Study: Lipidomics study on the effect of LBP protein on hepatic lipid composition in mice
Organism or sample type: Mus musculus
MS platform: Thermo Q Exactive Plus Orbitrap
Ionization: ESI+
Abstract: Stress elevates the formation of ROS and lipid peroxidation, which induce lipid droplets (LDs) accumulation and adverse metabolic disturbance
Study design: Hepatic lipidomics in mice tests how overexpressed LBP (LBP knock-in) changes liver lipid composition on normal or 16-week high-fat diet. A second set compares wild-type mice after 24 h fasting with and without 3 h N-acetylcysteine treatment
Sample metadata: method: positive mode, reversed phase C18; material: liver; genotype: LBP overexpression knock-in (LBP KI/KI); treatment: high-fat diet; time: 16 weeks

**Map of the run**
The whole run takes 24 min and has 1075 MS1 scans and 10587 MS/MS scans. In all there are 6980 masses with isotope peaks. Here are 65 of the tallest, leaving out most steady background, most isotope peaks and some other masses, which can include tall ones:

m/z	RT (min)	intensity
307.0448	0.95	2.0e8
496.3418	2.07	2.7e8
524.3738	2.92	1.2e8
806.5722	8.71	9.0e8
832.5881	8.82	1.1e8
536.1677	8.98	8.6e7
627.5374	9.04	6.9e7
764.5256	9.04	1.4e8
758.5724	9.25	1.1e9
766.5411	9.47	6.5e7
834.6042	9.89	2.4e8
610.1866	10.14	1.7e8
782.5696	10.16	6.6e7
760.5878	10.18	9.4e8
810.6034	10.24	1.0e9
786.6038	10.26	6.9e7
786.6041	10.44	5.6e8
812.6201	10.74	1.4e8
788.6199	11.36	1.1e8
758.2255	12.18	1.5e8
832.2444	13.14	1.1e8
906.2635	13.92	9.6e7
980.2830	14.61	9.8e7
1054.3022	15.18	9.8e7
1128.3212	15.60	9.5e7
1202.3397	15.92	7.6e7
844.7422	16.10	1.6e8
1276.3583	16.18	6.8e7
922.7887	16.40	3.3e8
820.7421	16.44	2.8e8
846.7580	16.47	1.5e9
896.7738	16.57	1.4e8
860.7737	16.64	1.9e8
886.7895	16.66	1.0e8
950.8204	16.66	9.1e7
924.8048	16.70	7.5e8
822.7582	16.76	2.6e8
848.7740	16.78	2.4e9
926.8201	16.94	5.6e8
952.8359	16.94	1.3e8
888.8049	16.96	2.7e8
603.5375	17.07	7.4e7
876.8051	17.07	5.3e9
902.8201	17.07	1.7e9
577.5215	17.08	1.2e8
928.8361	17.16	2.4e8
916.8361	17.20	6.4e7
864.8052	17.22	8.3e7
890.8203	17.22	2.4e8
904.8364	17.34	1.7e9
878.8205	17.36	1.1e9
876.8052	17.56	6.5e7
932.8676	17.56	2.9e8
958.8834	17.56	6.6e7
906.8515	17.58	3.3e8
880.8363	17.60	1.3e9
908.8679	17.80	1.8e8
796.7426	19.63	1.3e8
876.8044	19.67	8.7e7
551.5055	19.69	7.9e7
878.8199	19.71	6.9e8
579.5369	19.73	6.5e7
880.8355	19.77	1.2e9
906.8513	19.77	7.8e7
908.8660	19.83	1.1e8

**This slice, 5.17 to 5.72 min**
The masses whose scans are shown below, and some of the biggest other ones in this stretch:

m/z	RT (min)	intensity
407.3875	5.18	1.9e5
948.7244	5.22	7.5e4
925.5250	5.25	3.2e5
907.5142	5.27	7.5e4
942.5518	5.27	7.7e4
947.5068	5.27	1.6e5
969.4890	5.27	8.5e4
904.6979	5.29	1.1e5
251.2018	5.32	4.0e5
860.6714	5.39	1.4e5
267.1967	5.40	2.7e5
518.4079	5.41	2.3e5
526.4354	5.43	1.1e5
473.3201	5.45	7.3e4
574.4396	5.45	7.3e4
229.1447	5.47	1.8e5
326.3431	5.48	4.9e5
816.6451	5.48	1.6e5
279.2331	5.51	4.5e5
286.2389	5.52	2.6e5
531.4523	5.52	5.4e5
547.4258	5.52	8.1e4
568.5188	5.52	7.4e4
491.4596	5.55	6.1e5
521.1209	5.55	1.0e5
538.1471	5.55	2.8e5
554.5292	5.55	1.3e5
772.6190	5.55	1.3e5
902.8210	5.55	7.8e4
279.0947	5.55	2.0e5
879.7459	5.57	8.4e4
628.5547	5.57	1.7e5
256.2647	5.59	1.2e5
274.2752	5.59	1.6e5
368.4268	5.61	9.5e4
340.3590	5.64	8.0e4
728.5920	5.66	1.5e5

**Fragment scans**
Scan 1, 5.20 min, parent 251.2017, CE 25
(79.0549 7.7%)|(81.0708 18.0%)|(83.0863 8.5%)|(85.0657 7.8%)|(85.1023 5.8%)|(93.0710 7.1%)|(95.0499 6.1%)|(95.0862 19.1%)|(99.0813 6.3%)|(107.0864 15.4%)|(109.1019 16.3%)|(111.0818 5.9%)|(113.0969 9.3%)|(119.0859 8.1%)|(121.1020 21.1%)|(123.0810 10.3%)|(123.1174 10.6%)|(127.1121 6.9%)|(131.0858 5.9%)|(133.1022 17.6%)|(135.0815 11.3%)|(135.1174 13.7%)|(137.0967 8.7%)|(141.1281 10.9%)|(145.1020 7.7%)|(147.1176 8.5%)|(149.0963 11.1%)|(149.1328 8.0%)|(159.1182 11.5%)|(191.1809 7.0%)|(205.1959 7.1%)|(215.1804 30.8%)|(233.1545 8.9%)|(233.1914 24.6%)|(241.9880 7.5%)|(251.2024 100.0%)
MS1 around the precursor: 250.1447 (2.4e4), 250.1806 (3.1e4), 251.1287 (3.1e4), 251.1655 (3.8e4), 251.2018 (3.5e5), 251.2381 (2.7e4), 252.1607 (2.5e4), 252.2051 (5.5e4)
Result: The ion is C16H27O2+.
Annotated peaks: m/z 79.0549 C6H7+ | m/z 81.0708 C6H9+ | m/z 83.0863 C6H11+ | m/z 85.0657 C5H9O+ | m/z 85.1023 C6H13+ | m/z 93.0710 C7H9+ | m/z 95.0499 C6H7O+ | m/z 95.0862 C7H11+ | m/z 99.0813 C6H11O+ | m/z 107.0864 C8H11+ | m/z 109.1019 C8H13+ | m/z 111.0818 C7H11O+ | m/z 113.0969 C7H13O+ | m/z 119.0859 C9H11+ | m/z 121.1020 C9H13+ | m/z 123.0810 C8H11O+ | m/z 123.1174 C9H15+ | m/z 127.1121 C8H15O+ | m/z 131.0858 C10H11+ | m/z 133.1022 C10H13+ | m/z 135.0815 C9H11O+ | m/z 135.1174 C10H15+ | m/z 137.0967 C9H13O+ | m/z 141.1281 C9H17O+ | m/z 147.1176 C11H15+ | m/z 149.1328 C11H17+ | m/z 191.1809 C14H23+ (loss of C2H4O2) | m/z 205.1959 C15H25+ (loss of CH2O2) | m/z 215.1804 C16H23+ (loss of 2 H2O) | m/z 233.1914 C16H25O+ (loss of H2O) | m/z 251.2024 precursor

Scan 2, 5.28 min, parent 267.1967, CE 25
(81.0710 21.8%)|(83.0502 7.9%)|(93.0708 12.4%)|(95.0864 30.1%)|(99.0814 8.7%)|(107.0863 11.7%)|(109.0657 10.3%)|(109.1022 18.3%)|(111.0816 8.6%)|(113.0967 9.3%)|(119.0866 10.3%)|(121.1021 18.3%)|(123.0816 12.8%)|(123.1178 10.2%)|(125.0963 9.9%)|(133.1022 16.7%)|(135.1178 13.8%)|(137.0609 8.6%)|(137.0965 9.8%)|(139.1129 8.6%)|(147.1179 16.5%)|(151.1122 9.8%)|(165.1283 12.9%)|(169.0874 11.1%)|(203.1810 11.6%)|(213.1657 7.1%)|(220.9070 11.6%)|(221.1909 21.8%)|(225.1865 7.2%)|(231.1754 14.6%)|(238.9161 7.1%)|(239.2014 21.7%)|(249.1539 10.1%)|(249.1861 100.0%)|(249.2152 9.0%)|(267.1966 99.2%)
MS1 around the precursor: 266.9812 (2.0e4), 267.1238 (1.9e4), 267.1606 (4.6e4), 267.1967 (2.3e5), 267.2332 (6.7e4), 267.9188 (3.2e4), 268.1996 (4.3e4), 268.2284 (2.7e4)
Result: The ion is C16H27O3+.
Annotated peaks: m/z 81.0710 C6H9+ | m/z 83.0502 C5H7O+ | m/z 93.0708 C7H9+ | m/z 95.0864 C7H11+ | m/z 99.0814 C6H11O+ | m/z 107.0863 C8H11+ | m/z 109.0657 C7H9O+ | m/z 109.1022 C8H13+ | m/z 111.0816 C7H11O+ | m/z 113.0967 C7H13O+ | m/z 119.0866 C9H11+ | m/z 121.1021 C9H13+ | m/z 123.0816 C8H11O+ | m/z 123.1178 C9H15+ | m/z 125.0963 C8H13O+ | m/z 133.1022 C10H13+ | m/z 135.1178 C10H15+ | m/z 137.0609 C8H9O2+ | m/z 137.0965 C9H13O+ | m/z 139.1129 C9H15O+ | m/z 147.1179 C11H15+ | m/z 151.1122 C10H15O+ | m/z 165.1283 C11H17O+ | m/z 169.0874 C9H13O3+ (loss of C7H14) | m/z 203.1810 C15H23+ (loss of CH2O2 + H2O) | m/z 213.1657 C16H21+ (loss of 3 H2O) | m/z 221.1909 C15H25O+ (loss of CH2O2) | m/z 225.1865 C14H25O2+ (loss of C2H2O) | m/z 231.1754 C16H23O+ (loss of 2 H2O) | m/z 249.1861 C16H25O2+ (loss of H2O) | m/z 267.1966 precursor

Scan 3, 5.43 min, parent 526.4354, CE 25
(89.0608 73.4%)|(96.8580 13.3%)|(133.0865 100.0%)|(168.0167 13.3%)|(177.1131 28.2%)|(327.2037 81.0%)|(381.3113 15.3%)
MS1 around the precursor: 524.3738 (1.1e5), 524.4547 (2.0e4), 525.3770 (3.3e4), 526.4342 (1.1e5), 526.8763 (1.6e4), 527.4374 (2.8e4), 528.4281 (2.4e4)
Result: C27H60NO8+; most likely C27H56O8 as [M+NH4]+. No structure assigned.
Ranked candidates for C27H56O8 [M+NH4]+: CCCCCCCCCCCCCOCCOCCOCCOCCOCCOCCOCCO, p=19% | CCCCCCCCCCCC(C)OCCOCCOCCOCCOCCOCCOCCO (in silico), p=10% | other, p=71%
Annotated peaks: m/z 327.2037 C14H31O8+

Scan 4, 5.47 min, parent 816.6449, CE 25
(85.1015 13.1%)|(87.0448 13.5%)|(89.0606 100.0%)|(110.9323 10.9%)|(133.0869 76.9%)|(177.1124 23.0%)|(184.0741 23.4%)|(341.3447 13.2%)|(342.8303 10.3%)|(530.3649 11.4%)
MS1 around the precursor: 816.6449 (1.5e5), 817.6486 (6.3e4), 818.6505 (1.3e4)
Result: C42H90NO13+; most likely C42H86O13 as [M+NH4]+. No structure assigned. Likely class: Organooxygen compounds.
Annotated peaks: m/z 85.1015 C6H13+ | m/z 87.0448 C4H7O2+ | m/z 89.0606 C4H9O2+ | m/z 133.0869 C6H13O3+ | m/z 341.3447 C22H45O2+

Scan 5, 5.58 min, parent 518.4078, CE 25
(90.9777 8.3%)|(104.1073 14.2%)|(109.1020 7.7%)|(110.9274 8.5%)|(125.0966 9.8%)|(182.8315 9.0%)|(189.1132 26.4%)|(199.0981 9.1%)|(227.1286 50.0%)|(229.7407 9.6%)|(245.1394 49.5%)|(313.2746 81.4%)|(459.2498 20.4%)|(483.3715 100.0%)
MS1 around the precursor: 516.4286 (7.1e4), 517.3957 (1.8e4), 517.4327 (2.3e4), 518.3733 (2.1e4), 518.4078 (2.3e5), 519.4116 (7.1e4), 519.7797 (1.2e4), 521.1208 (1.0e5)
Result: Tentative composition C28H56NO7+.
Annotated peaks: m/z 109.1020 C8H13+ | m/z 125.0966 C8H13O+ | m/z 189.1132 C9H17O4+ | m/z 199.0981 C10H15O4+ | m/z 245.1394 C12H21O5+ | m/z 483.3715 C28H51O6+ (loss of H2O + NH3)

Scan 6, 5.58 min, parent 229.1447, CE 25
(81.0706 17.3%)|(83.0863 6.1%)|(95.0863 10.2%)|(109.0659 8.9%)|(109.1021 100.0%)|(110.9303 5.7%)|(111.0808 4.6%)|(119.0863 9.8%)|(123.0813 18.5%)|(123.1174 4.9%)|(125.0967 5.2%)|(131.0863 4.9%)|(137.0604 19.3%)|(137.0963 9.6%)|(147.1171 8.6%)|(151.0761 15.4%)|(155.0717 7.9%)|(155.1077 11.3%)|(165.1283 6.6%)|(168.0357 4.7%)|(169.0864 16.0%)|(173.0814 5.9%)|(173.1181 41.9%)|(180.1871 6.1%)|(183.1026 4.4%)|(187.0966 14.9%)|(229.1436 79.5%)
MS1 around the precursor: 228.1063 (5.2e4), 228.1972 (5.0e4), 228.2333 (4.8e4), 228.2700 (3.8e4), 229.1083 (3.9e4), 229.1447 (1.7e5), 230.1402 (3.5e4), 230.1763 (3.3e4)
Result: Formula candidates: C12H21O4+, score 0.46. Small ions: 155.1077 C9H15O2+, 155.0717 C8H11O3+, 123.0813 C8H11O+, 109.1021 C8H13+, 109.0659 C7H9O+, 95.0863 C7H11+, 83.0863 C6H11+, 81.0706 C6H9+.

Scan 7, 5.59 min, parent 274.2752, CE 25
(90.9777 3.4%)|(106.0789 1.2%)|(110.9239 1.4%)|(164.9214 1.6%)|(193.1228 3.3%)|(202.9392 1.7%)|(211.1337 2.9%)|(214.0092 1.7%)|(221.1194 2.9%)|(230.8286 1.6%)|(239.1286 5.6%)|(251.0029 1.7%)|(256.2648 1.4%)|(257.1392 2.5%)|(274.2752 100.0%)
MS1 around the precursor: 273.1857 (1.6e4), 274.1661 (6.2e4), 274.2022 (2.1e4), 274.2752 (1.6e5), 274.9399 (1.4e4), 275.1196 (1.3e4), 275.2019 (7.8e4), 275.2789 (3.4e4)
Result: Tentative composition C16H36NO2+.

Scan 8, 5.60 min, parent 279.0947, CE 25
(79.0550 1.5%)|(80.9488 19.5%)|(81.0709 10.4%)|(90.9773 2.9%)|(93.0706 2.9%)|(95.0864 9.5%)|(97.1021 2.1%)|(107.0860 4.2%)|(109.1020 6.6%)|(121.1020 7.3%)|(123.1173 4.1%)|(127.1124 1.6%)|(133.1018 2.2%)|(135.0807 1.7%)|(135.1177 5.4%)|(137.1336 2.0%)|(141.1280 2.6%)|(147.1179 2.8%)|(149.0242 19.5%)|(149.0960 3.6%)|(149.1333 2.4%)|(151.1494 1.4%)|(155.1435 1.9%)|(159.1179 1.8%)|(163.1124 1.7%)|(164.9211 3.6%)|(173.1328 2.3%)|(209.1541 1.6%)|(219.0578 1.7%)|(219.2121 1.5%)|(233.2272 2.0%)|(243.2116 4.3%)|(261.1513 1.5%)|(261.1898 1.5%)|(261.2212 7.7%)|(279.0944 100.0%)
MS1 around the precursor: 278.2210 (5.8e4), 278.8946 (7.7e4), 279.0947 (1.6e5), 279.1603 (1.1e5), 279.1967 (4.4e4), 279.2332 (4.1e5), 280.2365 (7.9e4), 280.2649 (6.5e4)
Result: Tentative composition C18H16OP+. The call may need more than this one scan. The spectrum may be mixed.

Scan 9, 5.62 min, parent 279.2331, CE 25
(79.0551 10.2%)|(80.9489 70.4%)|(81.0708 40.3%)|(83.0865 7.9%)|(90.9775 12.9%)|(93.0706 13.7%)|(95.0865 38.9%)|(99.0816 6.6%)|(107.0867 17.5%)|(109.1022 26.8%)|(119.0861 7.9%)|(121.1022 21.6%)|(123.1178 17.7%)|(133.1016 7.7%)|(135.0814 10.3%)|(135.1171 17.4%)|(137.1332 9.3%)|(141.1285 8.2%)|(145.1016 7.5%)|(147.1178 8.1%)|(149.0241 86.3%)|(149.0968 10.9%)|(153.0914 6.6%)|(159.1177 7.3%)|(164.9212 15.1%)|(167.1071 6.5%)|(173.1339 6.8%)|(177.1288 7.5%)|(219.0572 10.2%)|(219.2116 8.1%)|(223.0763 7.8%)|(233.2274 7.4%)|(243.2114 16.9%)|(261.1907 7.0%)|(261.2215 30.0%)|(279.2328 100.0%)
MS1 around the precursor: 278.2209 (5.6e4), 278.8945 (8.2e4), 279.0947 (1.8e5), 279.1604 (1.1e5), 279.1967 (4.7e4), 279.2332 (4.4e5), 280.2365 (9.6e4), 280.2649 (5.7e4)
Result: The ion is C18H31O2+. May be an in-source fragment. The spectrum may be mixed.

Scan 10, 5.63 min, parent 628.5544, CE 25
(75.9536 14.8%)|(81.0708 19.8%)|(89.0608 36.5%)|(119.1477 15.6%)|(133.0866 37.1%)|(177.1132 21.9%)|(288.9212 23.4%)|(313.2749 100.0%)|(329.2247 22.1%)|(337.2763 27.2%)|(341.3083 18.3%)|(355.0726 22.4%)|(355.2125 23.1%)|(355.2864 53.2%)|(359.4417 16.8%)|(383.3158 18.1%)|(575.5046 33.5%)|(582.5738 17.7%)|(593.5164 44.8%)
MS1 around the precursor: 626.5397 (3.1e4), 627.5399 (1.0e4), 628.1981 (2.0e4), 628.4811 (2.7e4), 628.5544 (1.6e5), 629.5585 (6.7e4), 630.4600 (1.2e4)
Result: Tentative composition C37H74NO6+.

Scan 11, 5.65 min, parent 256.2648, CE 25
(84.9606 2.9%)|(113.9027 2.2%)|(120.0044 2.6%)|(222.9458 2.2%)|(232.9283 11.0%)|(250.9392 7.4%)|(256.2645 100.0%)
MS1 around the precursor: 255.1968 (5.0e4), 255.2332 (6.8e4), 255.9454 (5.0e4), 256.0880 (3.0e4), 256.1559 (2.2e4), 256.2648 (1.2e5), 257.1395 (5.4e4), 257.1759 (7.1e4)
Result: Tentative composition C16H34NO+. May be an in-source fragment. The spectrum may be mixed.

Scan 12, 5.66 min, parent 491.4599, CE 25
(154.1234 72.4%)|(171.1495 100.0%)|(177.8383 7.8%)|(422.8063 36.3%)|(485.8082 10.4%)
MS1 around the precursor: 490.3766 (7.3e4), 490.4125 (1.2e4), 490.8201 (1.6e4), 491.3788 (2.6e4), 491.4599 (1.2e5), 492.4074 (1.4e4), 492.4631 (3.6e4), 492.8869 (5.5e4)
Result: The ion is C31H59N2O2+. A better scan would help confirm this.

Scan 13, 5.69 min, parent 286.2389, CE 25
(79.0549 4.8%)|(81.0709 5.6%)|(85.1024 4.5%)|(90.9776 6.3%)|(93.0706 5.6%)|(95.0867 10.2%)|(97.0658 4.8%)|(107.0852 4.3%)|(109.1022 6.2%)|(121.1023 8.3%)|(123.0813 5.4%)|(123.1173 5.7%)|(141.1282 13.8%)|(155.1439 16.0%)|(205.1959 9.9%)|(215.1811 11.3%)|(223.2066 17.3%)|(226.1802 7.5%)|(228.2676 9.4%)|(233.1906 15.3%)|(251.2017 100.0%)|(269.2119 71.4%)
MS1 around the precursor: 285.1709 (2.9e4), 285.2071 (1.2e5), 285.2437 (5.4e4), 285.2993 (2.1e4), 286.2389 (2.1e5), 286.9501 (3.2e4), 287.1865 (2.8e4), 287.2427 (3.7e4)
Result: C16H32NO3+; most likely C16H28O3 as [M+NH4]+. No structure assigned.
Annotated peaks: m/z 79.0549 C6H7+ | m/z 81.0709 C6H9+ | m/z 85.1024 C6H13+ | m/z 93.0706 C7H9+ | m/z 95.0867 C7H11+ | m/z 97.0658 C6H9O+ | m/z 109.1022 C8H13+ | m/z 121.1023 C9H13+ | m/z 123.0813 C8H11O+ | m/z 123.1173 C9H15+ | m/z 141.1282 C9H17O+ | m/z 155.1439 C10H19O+ | m/z 205.1959 C15H25+ | m/z 215.1811 C16H23+ | m/z 223.2066 C15H27O+ (loss of CH5NO2) | m/z 251.2017 C16H27O2+ (loss of H2O + NH3)

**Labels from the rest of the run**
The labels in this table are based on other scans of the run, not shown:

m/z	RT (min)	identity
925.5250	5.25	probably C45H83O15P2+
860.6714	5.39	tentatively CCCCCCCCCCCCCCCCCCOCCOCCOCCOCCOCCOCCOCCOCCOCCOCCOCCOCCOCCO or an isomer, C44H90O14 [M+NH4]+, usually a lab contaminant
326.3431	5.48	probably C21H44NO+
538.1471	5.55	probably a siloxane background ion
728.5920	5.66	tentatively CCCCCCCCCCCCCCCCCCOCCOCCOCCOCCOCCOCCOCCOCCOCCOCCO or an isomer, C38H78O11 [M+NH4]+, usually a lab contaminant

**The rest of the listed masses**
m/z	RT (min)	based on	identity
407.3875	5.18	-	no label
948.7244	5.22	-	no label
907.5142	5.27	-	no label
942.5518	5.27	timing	probably [M+NH4]+ of the molecule that gives 925.5250 (C45H82O15P2)
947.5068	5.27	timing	probably [M+Na]+ of the molecule that gives 925.5250 (C45H82O15P2)
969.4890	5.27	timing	probably [M+2Na-H]+ of the molecule that gives 925.5250 (C45H82O15P2)
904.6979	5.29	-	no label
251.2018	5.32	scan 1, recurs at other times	C16H27O2+ (perhaps background, or a peak's tail)
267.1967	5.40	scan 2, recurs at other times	C16H27O3+ (perhaps background, or a peak's tail)
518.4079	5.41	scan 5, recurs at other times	tentatively C28H56NO7+ (perhaps background, or a peak's tail)
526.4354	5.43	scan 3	probably C27H56O8 [M+NH4]+
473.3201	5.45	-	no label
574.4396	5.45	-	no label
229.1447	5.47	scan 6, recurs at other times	no label (perhaps background, or a peak's tail)
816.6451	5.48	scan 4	probably C42H86O13 [M+NH4]+
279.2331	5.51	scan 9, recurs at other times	probably C18H31O2+ (the spectrum may be mixed) (perhaps background, or a peak's tail)
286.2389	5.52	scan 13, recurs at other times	probably C16H28O3 [M+NH4]+ (perhaps background, or a peak's tail)
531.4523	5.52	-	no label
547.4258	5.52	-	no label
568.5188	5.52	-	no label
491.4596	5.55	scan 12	probably C31H59N2O2+
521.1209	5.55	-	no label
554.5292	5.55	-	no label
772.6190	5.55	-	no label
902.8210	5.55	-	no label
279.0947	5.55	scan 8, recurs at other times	tentatively C18H16OP+ (the spectrum may be mixed) (perhaps background, or a peak's tail)
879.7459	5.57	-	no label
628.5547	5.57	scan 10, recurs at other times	tentatively C37H74NO6+ (perhaps background, or a peak's tail)
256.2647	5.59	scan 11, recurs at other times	tentatively C16H34NO+ (the spectrum may be mixed) (perhaps background, or a peak's tail)
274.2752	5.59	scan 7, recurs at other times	tentatively C16H36NO2+ (perhaps background, or a peak's tail)
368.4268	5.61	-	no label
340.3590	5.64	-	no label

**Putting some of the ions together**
- At 5.25 min, 4 masses probably come from one molecule, C45H82O15P2: 925.5250 [M+H]+, 947.5068 [M+Na]+, 942.5518 [M+NH4]+ and 969.4890 [M+2Na-H]+.